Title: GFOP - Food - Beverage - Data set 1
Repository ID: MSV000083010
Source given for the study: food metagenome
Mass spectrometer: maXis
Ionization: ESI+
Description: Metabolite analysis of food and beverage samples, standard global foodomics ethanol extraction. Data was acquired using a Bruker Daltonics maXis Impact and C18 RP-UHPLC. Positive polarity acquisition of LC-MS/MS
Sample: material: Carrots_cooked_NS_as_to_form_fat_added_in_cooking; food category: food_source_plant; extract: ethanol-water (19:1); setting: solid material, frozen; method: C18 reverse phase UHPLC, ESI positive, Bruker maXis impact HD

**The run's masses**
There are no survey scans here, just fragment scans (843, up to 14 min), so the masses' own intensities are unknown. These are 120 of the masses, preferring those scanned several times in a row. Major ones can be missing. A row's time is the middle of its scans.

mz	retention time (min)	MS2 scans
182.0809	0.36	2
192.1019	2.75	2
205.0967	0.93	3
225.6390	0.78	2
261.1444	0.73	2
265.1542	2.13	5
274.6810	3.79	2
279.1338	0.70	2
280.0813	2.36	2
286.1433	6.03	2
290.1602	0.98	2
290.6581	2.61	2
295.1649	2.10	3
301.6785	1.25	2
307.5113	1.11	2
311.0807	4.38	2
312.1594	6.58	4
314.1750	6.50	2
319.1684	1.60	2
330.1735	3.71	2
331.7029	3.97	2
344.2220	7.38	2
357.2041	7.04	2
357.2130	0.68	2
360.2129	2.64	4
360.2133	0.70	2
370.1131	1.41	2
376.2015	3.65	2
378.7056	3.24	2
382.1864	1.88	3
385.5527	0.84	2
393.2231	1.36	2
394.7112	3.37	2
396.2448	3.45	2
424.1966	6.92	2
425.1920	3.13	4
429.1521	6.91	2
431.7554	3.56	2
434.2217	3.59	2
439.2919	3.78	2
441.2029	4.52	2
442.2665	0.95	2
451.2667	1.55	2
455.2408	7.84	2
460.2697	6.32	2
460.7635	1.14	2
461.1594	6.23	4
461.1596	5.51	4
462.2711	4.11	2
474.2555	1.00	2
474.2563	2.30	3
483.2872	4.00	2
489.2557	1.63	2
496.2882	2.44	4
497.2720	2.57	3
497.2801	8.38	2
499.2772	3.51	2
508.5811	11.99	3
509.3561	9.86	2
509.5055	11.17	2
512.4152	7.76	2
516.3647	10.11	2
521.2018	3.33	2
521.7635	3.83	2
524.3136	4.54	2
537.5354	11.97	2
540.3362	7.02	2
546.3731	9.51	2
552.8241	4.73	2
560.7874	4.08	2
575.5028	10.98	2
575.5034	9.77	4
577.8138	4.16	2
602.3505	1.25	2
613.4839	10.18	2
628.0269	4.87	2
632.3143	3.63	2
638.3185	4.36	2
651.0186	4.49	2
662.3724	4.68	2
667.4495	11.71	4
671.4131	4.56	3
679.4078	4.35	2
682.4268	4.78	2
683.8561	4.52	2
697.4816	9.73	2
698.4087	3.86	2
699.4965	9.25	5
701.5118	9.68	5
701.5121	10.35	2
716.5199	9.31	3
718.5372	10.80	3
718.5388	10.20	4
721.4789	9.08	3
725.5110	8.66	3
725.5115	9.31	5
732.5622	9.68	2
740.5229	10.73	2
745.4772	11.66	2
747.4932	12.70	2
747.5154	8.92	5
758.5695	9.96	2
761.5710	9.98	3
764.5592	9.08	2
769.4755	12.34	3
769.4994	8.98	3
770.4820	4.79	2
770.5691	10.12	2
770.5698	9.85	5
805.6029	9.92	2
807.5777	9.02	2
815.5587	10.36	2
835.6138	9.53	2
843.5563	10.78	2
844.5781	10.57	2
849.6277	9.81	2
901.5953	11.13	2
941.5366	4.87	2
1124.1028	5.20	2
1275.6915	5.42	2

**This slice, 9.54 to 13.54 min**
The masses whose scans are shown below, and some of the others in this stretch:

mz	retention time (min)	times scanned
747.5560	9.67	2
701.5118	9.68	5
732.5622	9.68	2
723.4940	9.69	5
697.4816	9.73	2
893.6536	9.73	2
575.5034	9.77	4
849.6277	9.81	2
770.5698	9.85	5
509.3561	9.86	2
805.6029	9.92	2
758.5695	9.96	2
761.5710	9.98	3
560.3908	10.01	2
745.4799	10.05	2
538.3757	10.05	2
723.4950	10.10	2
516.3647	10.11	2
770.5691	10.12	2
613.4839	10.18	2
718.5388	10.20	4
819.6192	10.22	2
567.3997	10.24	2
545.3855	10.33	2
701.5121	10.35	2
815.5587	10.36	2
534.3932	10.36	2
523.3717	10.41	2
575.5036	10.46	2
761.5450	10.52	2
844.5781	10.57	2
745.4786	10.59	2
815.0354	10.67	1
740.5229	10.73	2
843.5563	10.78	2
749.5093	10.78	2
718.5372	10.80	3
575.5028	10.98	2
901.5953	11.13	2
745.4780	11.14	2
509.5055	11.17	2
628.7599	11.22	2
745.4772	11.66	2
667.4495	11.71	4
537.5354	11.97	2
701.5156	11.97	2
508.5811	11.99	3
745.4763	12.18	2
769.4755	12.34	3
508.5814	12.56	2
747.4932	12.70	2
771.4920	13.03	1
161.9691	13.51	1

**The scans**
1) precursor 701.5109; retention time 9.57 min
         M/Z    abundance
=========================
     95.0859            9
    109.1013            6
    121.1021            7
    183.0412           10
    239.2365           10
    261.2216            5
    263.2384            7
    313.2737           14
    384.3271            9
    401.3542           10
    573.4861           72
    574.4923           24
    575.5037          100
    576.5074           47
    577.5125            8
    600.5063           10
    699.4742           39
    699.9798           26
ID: Tentatively 1-palmitoyl-2-linoleoyl-glycero-3-phosphoethanol, CCCCCC=CCC=CCCCCCCCC(=O)OC(COC(=O)CCCCCCCCCCCCCCC)COP(=O)(O)OCC or a related isomer (C39H73O8P, [M+H]+). (p = 0.53).
Annotated peaks: 600.5063 C39H68O4+• | 575.5037 C37H67O4+ | 573.4861 C37H65O4+ | 313.2737 C19H37O3+ | 261.2216 C18H29O+ | 239.2365 C16H31O+ | 183.0412 C5H12O5P+ | 109.1013 C8H13+ | 95.0859 C7H11+

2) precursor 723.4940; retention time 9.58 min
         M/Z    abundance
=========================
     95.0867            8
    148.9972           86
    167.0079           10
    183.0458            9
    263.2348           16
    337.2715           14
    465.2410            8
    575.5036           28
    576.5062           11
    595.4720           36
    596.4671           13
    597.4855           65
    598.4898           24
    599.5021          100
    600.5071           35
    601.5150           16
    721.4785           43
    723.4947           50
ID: Tentatively 1-palmitoyl-2-linoleoyl-glycero-3-phosphoethanol, CCCCCC=CCC=CCCCCCCCC(=O)OC(COC(=O)CCCCCCCCCCCCCCC)COP(=O)(O)OCC or a related isomer (C39H73O8P, [M+Na]+). Another ion of the same compound would help confirm this. (p = 0.60).
Annotated peaks: 723.4947 precursor | 601.5150 C37H70NaO4+ | 599.5021 C37H68NaO4+ | 575.5036 C37H67O4+ | 167.0079 C2H9NaO5P+ | 148.9972 C2H7NaO4P+

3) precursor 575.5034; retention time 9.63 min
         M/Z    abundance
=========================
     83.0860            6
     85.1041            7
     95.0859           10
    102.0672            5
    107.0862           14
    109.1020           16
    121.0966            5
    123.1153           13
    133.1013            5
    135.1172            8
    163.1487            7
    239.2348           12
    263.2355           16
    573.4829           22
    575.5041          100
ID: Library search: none. No confident formula. Low-mass fragments fit 163.1487 C12H19+, 135.1172 C10H15+, 133.1013 C10H13+, 121.0966 C4H13N2O2+, 107.0862 C8H11+, 95.0859 C7H11+, 83.0860 C6H11+.

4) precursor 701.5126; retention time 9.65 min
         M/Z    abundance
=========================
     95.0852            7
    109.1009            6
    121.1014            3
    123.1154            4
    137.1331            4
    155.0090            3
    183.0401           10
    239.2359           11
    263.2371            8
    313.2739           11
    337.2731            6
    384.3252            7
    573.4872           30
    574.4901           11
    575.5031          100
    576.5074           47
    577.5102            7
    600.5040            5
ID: Tentatively 1-palmitoyl-2-linoleoyl-glycero-3-phosphoethanol, CCCCCC=CCC=CCCCCCCCC(=O)OC(COC(=O)CCCCCCCCCCCCCCC)COP(=O)(O)OCC or a related isomer (C39H73O8P, [M+H]+). (p = 0.55).
Annotated peaks: 575.5031 C37H67O4+ | 573.4872 C37H65O4+ | 337.2731 C21H37O3+ | 313.2739 C19H37O3+ | 263.2371 C18H31O+ | 239.2359 C16H31O+ | 109.1009 C8H13+ | 95.0852 C7H11+

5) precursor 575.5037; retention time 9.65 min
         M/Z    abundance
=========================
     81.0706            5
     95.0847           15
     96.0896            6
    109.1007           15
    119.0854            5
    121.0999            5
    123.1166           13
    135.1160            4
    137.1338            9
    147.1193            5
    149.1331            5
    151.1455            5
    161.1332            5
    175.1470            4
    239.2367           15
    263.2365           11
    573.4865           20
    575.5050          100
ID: Ion formula probably C37H67O4+. (p = 0.56).
Annotated peaks: 575.5050 precursor | 263.2365 C18H31O+ | 239.2367 C16H31O+ | 175.1470 C13H19+ | 149.1331 C11H17+ | 135.1160 C10H15+ | 123.1166 C9H15+ | 121.0999 C9H13+ | 119.0854 C9H11+ | 109.1007 C8H13+ | 95.0847 C7H11+ | 81.0706 C6H9+

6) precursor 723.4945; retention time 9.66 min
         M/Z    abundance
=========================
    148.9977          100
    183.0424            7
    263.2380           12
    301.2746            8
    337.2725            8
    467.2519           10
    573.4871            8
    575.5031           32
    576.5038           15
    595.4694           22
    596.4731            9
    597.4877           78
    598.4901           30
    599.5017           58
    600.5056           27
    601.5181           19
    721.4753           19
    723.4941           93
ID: Tentatively CCCCCC=CCC=CCCCCCCCC(=O)OCC(COP(=O)(O)OCC)OC(=O)CCCCCCCCCCCCCCC or a related isomer (C39H73O8P, [M+Na]+). (p = 0.52).
Annotated peaks: 723.4941 precursor | 601.5181 C37H70NaO4+ | 599.5017 C37H68NaO4+ | 467.2519 C23H41NaO6P+ | 301.2746 C18H37O3+ | 148.9977 C2H7NaO4P+

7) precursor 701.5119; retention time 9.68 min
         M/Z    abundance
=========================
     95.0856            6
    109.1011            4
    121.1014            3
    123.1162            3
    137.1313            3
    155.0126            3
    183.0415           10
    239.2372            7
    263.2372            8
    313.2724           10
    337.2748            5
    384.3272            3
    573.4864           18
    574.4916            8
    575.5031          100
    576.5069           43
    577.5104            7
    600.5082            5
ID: Tentatively 1-palmitoyl-2-linoleoyl-glycero-3-phosphoethanol, CCCCCC=CCC=CCCCCCCCC(=O)OC(COC(=O)CCCCCCCCCCCCCCC)COP(=O)(O)OCC or a related isomer (C39H73O8P, [M+H]+). (p = 0.56).
Annotated peaks: 575.5031 C37H67O4+ | 573.4864 C37H65O4+ | 337.2748 C21H37O3+ | 313.2724 C19H37O3+ | 263.2372 C18H31O+ | 239.2372 C16H31O+ | 183.0415 C5H12O5P+ | 109.1011 C8H13+ | 95.0856 C7H11+

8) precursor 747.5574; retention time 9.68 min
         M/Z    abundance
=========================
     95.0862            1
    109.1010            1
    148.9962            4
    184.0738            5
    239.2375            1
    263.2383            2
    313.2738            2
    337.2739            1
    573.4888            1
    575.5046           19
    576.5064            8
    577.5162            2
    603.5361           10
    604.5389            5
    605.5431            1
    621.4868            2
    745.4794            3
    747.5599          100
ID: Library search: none. No confident formula. Low-mass fragments fit 109.1010 C8H13+, 95.0862 C7H11+.

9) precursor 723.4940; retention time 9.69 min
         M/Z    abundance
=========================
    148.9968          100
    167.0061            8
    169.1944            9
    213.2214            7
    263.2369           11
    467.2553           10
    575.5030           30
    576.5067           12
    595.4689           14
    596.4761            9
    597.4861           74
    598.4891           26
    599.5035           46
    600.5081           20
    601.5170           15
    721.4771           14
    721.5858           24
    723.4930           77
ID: Ion formula probably C39H73NaO8P+. Another ion of the same compound would help confirm this. (p = 0.56).
Annotated peaks: 723.4930 precursor | 601.5170 C37H70NaO4+ | 263.2369 C18H31O+ | 213.2214 C14H29O+ | 169.1944 C12H25+ | 148.9968 C2H7NaO4P+

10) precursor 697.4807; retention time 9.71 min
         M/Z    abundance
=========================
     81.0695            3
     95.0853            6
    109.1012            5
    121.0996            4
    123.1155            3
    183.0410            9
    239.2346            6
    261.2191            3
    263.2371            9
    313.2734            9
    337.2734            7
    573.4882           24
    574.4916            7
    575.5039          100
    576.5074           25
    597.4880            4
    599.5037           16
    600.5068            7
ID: Ion C39H70O8P+, likely [M+H]+ of C39H69O8P; structure open. (p = 0.91). Class: Glycerophospholipids. A better scan would help confirm this.
Annotated peaks: 599.5037 C39H67O4+ (loss of H3PO4) | 575.5039 C37H67O4+ | 573.4882 C37H65O4+ | 337.2734 C21H37O3+ | 313.2734 C19H37O3+ | 263.2371 C18H31O+ | 183.0410 C5H12O5P+ | 109.1012 C8H13+ | 95.0853 C7H11+

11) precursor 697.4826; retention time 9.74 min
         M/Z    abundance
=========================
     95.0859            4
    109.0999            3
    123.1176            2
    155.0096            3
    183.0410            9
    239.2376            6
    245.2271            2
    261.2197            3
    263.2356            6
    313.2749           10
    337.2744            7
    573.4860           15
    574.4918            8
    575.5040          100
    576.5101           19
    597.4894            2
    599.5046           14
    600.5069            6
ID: Ion C39H70O8P+, likely [M+H]+ of C39H69O8P; structure open. A better scan would help confirm this. (p = 0.83).
Annotated peaks: 599.5046 C39H67O4+ (loss of H3PO4) | 575.5040 C37H67O4+ | 573.4860 C37H65O4+ | 337.2744 C21H37O3+ | 313.2749 C19H37O3+ | 263.2356 C18H31O+ | 239.2376 C16H31O+ | 183.0410 C5H12O5P+

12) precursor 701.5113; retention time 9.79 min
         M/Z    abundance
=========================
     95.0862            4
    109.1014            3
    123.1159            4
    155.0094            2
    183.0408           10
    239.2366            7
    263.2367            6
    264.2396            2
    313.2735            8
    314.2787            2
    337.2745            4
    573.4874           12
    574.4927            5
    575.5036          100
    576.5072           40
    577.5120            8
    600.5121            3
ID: Tentatively 1-palmitoyl-2-linoleoyl-glycero-3-phosphoethanol, CCCCCC=CCC=CCCCCCCCC(=O)OC(COC(=O)CCCCCCCCCCCCCCC)COP(=O)(O)OCC or a related isomer (C39H73O8P, [M+H]+). (p = 0.56).
Annotated peaks: 575.5036 C37H67O4+ | 573.4874 C37H65O4+ | 337.2745 C21H37O3+ | 313.2735 C19H37O3+ | 263.2367 C18H31O+ | 239.2366 C16H31O+ | 183.0408 C5H12O5P+

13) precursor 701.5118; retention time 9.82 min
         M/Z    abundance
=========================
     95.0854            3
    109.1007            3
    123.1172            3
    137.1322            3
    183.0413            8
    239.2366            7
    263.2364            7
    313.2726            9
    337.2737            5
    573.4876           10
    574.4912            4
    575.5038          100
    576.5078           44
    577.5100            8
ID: Tentatively 1-palmitoyl-2-linoleoyl-glycero-3-phosphoethanol, CCCCCC=CCC=CCCCCCCCC(=O)OC(COC(=O)CCCCCCCCCCCCCCC)COP(=O)(O)OCC or a related isomer (C39H73O8P, [M+H]+). (p = 0.56).
Annotated peaks: 575.5038 C37H67O4+ | 573.4876 C37H65O4+ | 337.2737 C21H37O3+ | 313.2726 C19H37O3+ | 263.2364 C18H31O+ | 239.2366 C16H31O+ | 183.0413 C5H12O5P+

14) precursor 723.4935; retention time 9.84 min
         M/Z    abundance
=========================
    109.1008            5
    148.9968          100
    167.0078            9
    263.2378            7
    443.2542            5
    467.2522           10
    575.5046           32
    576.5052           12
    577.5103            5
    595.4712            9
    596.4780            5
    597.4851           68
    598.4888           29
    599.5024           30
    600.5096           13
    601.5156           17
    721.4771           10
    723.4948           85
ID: Ion formula probably C41H72O8P+. A better scan would help confirm this.

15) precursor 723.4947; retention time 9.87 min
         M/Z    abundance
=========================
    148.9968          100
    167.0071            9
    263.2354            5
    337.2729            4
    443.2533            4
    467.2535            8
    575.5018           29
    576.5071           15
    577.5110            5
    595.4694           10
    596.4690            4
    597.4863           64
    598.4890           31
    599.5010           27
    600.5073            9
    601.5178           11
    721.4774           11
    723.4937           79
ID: Tentatively CCCCCC=CCC=CCCCCCCCC(=O)OCC(COP(=O)(O)OCC)OC(=O)CCCCCCCCCCCCCCC or a related isomer (C39H73O8P, [M+Na]+). (p = 0.53).
Annotated peaks: 723.4937 precursor | 601.5178 C37H70NaO4+ | 599.5010 C37H68NaO4+ | 467.2535 C23H41NaO6P+ | 337.2729 C21H37O3+ | 167.0071 C2H9NaO5P+ | 148.9968 C2H7NaO4P+

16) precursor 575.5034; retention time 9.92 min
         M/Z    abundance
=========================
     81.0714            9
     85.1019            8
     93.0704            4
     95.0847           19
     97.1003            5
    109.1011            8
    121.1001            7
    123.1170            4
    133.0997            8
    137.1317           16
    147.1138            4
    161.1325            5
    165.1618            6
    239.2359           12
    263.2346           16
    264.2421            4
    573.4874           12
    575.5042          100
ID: Ion C37H67O4+, likely [M+H-H2O]+ of C37H68O5; structure open. (p = 0.90).
Annotated peaks: 575.5042 precursor | 239.2359 C16H31O+ | 161.1325 C12H17+ | 137.1317 C10H17+ | 123.1170 C9H15+ | 121.1001 C9H13+ | 109.1011 C8H13+ | 97.1003 C7H13+ | 95.0847 C7H11+ | 93.0704 C7H9+ | 85.1019 C6H13+

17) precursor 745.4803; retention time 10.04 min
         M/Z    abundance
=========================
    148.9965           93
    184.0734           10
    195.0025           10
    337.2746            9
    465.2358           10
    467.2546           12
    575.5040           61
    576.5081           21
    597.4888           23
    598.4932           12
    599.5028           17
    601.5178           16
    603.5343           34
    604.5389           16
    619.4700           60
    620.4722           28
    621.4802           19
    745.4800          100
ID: Ion C41H71NaO8P+, likely [M+Na]+ of C41H71O8P; structure open. A better scan would help confirm this. (p = 0.74).
Annotated peaks: 745.4800 precursor | 603.5343 C39H71O4+ | 597.4888 C39H65O4+ | 575.5040 C37H67O4+ | 465.2358 C23H39NaO6P+ | 337.2746 C21H37O3+ | 195.0025 C3H9NaO6P+ | 148.9965 C2H7NaO4P+

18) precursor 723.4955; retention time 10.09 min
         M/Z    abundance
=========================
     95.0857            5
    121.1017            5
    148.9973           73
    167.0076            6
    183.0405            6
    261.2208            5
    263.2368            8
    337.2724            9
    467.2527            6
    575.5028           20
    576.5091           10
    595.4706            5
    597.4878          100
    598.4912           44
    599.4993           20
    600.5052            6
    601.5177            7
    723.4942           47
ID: Ion C39H73NaO8P+, likely [M+Na]+ of C39H73O8P; structure open. Another ion of the same compound would help confirm this. (p = 0.75).
Annotated peaks: 723.4942 precursor | 601.5177 C37H70NaO4+ | 599.4993 C37H68NaO4+ | 597.4878 C32H70O7P+ | 467.2527 C23H41NaO6P+ | 263.2368 C18H31O+ | 261.2208 C18H29O+ | 167.0076 C2H9NaO5P+ | 148.9973 C2H7NaO4P+ | 121.1017 C9H13+ | 95.0857 C7H11+

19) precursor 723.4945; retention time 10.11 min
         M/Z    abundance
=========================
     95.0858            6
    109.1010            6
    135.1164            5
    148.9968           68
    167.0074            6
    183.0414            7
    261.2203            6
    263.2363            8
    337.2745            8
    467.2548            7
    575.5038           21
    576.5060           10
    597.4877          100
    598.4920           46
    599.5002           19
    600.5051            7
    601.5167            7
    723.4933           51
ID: Tentatively CCCCCC=CCC=CCCCCCCCC(=O)OCC(COP(=O)(O)OCC)OC(=O)CCCCCCCCCCCCCCC or a related isomer (C39H73O8P, [M+Na]+). (p = 0.52). Class: Glycerophospholipids.
Annotated peaks: 723.4933 precursor | 601.5167 C37H70NaO4+ | 599.5002 C37H68NaO4+ | 575.5038 C37H67O4+ | 467.2548 C23H41NaO6P+ | 337.2745 C21H37O3+ | 263.2363 C18H31O+ | 261.2203 C18H29O+ | 167.0074 C2H9NaO5P+ | 148.9968 C2H7NaO4P+ | 135.1164 C10H15+ | 109.1010 C8H13+ | 95.0858 C7H11+

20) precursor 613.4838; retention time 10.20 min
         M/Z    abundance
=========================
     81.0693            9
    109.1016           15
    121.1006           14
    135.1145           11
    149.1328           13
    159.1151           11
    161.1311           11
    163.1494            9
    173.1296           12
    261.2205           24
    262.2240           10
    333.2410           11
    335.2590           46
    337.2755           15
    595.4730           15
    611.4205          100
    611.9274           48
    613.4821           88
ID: Ion formula C39H65O5+; adduct and structure open.

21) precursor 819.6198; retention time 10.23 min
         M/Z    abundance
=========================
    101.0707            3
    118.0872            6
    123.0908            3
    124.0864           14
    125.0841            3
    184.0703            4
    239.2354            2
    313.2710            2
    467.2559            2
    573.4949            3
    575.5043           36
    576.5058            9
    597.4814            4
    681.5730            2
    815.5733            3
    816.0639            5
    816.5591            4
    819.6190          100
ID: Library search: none. No confident formula. Low-mass fragments fit 124.0864 C6H10N3+, 123.0908 C7H11N2+, 101.0707 C4H9N2O+.

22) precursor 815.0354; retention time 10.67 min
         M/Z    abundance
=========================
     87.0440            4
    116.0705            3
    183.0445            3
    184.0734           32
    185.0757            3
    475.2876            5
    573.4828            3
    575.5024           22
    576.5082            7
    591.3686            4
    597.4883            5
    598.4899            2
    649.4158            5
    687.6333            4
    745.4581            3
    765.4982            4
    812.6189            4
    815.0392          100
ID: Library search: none. No confident formula. Low-mass fragments fit 116.0705 C5H10NO2+, 87.0440 C4H7O2+.

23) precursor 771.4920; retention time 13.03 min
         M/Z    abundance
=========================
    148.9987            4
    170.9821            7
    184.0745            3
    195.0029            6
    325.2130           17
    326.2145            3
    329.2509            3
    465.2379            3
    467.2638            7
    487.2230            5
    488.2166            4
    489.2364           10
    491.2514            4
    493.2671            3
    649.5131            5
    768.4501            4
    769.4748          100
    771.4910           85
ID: Ion formula probably C43H73NaO8P+.

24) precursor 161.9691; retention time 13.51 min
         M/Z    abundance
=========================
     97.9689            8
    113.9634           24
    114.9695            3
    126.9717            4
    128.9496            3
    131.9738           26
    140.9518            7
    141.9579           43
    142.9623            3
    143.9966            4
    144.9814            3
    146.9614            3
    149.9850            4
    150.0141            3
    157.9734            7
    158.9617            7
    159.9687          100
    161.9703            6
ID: Likely inorganic or metal-containing ion. (p = 0.65)

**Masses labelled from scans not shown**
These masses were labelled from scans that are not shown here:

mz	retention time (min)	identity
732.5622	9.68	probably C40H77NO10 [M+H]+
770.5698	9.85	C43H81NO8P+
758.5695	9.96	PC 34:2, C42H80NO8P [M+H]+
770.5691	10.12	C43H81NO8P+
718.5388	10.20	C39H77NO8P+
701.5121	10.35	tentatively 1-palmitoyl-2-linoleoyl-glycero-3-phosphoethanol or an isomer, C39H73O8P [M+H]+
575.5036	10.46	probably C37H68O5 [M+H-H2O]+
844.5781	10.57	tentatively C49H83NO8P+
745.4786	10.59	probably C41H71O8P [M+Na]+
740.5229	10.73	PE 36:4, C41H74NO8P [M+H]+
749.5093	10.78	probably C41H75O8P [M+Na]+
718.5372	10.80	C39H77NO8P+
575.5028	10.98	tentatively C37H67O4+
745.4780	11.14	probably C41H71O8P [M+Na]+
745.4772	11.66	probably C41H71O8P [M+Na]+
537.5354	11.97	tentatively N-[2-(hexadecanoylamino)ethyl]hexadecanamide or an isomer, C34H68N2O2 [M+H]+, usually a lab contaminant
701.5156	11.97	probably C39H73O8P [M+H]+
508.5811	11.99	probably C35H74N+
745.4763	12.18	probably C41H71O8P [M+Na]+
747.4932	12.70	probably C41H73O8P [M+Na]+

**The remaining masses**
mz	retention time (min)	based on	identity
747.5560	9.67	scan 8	unlabelled
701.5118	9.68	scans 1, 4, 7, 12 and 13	tentatively 1-palmitoyl-2-linoleoyl-glycero-3-phosphoethanol or an isomer, C39H73O8P [M+H]+
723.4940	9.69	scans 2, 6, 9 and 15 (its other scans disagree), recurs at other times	tentatively 1-palmitoyl-2-linoleoyl-glycero-3-phosphoethanol or an isomer, C39H73O8P [M+Na]+ (perhaps background, or a peak's tail)
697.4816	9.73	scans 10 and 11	probably C39H69O8P [M+H]+
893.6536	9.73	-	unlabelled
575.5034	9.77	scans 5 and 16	probably C37H68O5 [M+H-H2O]+
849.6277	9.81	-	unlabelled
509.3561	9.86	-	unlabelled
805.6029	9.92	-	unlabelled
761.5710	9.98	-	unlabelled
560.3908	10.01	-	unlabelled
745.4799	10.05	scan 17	probably C41H71O8P [M+Na]+
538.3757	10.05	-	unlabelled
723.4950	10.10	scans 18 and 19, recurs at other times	tentatively CCCCCC=CCC=CCCCCCCCC(=O)OCC(COP(=O)(O)OCC)OC(=O)CCCCCCCCCCCCCCC or an isomer, C39H73O8P [M+Na]+ (perhaps background, or a peak's tail)
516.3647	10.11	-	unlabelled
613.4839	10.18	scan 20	probably C39H65O5+
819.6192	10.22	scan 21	unlabelled
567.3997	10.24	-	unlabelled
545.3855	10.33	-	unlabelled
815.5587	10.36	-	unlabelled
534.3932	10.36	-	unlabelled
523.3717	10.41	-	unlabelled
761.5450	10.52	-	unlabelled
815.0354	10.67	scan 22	unlabelled
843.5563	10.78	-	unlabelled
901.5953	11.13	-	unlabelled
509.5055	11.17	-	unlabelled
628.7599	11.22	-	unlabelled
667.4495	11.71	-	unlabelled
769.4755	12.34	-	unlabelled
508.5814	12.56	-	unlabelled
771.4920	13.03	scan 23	tentatively C43H73NaO8P+
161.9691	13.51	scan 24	probably an inorganic or metal-containing ion